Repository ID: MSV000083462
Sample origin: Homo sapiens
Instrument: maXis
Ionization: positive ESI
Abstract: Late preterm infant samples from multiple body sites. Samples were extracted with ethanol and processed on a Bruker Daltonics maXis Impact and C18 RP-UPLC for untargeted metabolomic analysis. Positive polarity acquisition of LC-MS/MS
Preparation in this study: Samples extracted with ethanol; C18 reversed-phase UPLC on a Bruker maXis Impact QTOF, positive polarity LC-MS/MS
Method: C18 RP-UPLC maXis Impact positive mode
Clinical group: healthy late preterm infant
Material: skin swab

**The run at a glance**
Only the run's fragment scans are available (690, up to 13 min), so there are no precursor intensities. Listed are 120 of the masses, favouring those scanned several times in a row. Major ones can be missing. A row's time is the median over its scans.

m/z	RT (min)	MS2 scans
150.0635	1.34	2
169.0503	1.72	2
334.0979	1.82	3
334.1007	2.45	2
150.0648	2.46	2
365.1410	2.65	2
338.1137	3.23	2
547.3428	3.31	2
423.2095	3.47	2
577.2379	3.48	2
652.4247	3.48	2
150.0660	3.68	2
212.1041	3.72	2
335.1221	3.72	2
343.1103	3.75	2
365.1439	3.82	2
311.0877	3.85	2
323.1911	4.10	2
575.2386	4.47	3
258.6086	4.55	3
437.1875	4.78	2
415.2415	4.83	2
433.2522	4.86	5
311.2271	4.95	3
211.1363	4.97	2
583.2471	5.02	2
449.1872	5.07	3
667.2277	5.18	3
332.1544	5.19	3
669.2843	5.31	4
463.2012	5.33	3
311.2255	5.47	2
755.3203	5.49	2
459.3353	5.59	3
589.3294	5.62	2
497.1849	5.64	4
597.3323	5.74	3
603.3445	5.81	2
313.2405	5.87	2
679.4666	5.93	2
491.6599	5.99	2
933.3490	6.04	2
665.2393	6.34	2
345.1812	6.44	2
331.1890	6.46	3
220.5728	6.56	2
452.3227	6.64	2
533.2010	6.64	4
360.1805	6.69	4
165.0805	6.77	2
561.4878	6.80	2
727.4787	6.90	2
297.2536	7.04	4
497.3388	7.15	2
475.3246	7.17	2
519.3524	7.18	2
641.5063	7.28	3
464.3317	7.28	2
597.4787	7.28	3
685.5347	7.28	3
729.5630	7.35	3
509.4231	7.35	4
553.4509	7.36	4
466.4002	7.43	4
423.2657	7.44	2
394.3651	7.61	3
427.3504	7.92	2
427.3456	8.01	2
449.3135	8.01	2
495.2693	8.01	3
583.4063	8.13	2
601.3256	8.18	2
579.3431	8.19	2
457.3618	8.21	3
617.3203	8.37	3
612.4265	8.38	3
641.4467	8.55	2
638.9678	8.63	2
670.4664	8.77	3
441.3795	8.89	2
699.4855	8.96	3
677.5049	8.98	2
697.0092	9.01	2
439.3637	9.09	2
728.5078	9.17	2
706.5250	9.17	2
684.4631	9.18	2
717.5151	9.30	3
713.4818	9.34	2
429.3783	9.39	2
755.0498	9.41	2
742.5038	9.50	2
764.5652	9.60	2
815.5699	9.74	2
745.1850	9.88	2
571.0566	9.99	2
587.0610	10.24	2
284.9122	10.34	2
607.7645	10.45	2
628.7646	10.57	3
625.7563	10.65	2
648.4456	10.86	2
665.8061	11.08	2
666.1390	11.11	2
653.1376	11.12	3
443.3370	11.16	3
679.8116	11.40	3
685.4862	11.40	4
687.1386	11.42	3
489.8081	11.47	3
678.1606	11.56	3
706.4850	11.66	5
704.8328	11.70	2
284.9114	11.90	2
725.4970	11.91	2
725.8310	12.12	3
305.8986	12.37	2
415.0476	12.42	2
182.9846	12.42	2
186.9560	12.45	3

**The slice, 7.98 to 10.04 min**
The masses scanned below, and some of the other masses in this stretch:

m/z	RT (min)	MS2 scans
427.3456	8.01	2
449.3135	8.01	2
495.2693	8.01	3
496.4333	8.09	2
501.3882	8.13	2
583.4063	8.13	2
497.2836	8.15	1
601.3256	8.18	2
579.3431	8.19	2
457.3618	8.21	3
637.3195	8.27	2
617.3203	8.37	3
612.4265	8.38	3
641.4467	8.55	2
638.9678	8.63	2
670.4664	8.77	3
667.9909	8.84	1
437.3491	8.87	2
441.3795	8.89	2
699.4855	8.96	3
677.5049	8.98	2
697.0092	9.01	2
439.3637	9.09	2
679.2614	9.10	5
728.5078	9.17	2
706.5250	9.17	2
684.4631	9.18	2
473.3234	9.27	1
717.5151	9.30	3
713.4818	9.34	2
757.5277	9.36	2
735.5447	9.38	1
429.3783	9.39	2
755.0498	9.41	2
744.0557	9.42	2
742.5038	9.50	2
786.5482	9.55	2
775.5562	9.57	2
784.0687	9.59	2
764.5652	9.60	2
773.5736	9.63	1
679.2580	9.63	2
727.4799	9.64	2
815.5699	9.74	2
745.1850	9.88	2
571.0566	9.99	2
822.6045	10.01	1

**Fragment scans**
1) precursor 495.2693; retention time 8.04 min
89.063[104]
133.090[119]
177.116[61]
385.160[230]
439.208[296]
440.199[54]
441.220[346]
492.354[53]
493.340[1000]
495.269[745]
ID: Tentative composition C30H40O4P+. This scan alone may not settle the call.

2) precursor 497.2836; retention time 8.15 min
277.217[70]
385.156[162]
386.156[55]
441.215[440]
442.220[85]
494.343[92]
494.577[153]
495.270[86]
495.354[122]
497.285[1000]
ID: The ion is C28H43NaO4P+. This ion alone may not settle the call.

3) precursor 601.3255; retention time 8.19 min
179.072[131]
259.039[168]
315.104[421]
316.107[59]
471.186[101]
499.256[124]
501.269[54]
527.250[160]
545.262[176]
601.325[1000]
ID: Mass differences fit C4H8 to 545.262. Ranked ion formulas (unconfirmed): C30H49O12+ 0.22.

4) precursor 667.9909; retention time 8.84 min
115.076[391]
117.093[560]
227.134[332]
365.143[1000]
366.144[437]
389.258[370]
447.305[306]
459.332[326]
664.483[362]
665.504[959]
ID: Fragments with one fitting formula: 117.093 C6H13O2+.

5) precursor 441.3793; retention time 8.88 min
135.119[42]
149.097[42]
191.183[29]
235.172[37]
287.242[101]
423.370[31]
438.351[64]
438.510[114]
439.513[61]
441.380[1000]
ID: Mass differences fit H2O to 423.370. Fragments with one fitting formula: 135.119 C10H15+.

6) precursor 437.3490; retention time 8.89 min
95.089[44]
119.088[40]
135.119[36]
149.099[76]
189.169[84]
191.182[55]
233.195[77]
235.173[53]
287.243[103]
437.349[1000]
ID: Fragments with one fitting formula: 135.119 C10H15+.

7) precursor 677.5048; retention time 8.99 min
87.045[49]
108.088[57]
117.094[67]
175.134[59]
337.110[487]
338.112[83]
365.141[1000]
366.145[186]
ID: Tentative composition C37H70N2NaO7+. This scan alone may not settle the call.

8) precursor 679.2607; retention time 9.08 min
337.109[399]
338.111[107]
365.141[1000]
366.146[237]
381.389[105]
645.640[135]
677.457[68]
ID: Ranked ion formulas (unconfirmed): C33H43O15+ 0.36.

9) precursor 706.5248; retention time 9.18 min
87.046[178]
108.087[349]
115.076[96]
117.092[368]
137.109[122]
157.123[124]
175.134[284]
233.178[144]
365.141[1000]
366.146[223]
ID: Tentative composition C41H73NO6P+. This ion alone may not settle the call.

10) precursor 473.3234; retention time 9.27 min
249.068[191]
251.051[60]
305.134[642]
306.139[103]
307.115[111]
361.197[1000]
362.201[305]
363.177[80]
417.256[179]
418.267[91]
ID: Tentative composition C29H46O3P+. This scan alone may not settle the call. Confidence 0.72.
Peak formulas, by exact mass: 417.256 C25H38O3P+; 361.197 C21H30O3P+; 305.134 C17H22O3P+
Possible structures for C29H45O3P [M+H]+ (probability): CC(C)(C)c1ccc(OP(C)(=O)Oc2ccc(C(C)(C)C)cc2C(C)(C)C)c(C(C)(C)C)c1: 16%; bis(2,4-ditert-butylphenyl) methyl phosphite, COP(Oc1ccc(C(C)(C)C)cc1C(C)(C)C)Oc1ccc(C(C)(C)C)cc1C(C)(C)C: 9%; Cc1cc(C(C)(C)C)c(OP(O)Oc2ccc(C(C)(C)C)cc2C(C)(C)C)c(C(C)(C)C)c1: 7%; none of these: 68%

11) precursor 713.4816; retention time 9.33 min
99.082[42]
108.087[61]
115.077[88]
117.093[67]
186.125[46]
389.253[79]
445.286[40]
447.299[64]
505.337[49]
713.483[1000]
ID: Fragments with one fitting formula: 117.093 C6H13O2+, 115.077 C6H11O2+.

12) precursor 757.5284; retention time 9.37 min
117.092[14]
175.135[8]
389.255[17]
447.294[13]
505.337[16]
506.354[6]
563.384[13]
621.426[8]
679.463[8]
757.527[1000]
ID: Tentative composition C42H75N2NaO6P+. This ion alone may not settle the call. Confidence 0.86.
Peak formulas, by exact mass: 757.527 C42H75N2NaO6P+ (precursor); 117.092 C6H13O2+

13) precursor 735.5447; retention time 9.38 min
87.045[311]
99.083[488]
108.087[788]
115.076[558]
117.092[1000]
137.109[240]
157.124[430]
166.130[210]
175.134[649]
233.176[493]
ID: Tentative composition C42H76N2O6P+. This scan alone may not settle the call. Confidence 0.74.
Peak formulas, by exact mass: 175.134 C9H19O3+; 157.124 C9H17O2+; 117.092 C6H13O2+; 115.076 C6H11O2+; 87.045 C4H7O2+

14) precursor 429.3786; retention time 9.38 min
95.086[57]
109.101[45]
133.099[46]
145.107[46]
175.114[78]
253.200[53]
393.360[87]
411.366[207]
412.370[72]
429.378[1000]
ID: The ion is C29H49O2+. This scan alone may not settle the call. Confidence 0.95.
Peak formulas, by exact mass: 429.378 C29H49O2+ (precursor); 411.366 C29H47O+; 175.114 C12H15O+; 109.101 C8H13+; 95.086 C7H11+

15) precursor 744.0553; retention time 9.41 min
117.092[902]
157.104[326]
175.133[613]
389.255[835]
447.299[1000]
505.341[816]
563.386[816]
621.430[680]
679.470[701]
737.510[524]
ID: Not annotated.

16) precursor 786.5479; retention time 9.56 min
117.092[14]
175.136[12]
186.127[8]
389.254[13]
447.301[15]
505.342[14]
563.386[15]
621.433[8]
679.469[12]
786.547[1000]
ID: A weak lead: PC O-36:6, C44H78NO7P, [M+Na]+. This ion alone may not settle the call. Confidence 0.67.
Peak formulas, by exact mass: 786.547 C44H78NNaO7P+ (precursor); 117.092 C6H13O2+

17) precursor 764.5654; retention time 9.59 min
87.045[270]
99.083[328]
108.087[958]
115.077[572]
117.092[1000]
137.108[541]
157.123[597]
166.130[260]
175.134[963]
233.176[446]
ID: Elutes with scan 16, and together they fit one molecule, C44H78NO7P, as [M+Na]+ there and [M+H]+ here. A weak lead: PC O-36:6, C44H78NO7P, [M+H]+. This scan alone may not settle the call. Confidence 0.60.
Peak formulas, by exact mass: 233.176 C12H25O4+; 175.134 C9H19O3+; 157.123 C9H17O2+; 117.092 C6H13O2+; 115.077 C6H11O2+; 99.083 C6H11O+; 87.045 C4H7O2+

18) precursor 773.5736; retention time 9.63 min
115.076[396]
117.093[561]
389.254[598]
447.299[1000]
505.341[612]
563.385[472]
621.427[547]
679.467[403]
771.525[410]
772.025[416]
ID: Not annotated.

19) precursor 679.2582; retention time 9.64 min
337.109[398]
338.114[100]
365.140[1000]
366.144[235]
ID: Ranked ion formulas (unconfirmed): C33H43O15+ 0.33.

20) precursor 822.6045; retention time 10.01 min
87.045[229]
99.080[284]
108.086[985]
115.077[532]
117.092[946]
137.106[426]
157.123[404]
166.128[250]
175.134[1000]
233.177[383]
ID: Fragments with one fitting formula: 87.045 C4H7O2+.

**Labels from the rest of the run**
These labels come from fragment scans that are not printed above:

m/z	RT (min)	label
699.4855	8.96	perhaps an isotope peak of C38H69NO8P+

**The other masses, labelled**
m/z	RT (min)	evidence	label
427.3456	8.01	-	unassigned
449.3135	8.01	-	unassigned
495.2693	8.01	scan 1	tentatively C30H40O4P+
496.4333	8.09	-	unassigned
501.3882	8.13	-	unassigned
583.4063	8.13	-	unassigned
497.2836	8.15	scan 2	probably C28H43NaO4P+
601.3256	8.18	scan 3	unassigned
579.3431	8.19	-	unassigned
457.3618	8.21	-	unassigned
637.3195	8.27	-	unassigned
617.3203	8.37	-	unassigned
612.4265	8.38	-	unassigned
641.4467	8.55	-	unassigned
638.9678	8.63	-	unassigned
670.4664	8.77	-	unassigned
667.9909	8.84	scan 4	unassigned
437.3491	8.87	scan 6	unassigned
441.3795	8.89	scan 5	unassigned
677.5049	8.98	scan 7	tentatively C37H70N2NaO7+
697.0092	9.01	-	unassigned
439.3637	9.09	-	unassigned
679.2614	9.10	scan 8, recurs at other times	unassigned (perhaps background, or a peak's tail)
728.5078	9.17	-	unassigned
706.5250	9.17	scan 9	tentatively C41H73NO6P+
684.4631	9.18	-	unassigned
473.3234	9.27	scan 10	tentatively C29H46O3P+
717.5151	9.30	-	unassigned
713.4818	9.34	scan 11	unassigned
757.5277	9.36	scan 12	tentatively C42H75N2NaO6P+
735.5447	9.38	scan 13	tentatively C42H76N2O6P+
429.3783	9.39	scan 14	probably C29H49O2+
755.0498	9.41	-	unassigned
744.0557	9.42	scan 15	unassigned
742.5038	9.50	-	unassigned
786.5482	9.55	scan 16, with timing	probably [M+Na]+ of the molecule that gives 764.5652 (tentatively PC O-36:6)
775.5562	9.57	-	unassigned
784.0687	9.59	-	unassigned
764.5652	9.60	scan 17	tentatively PC O-36:6, C44H78NO7P [M+H]+
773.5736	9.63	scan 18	unassigned
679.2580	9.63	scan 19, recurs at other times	unassigned (perhaps background, or a peak's tail)
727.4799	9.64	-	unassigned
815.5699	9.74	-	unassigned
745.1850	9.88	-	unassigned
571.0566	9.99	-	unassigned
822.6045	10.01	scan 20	unassigned

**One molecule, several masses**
- At 9.60 min, 2 masses probably come from one molecule, tentatively PC O-36:6 (C44H78NO7P): 764.5652 [M+H]+ and 786.5482 [M+Na]+.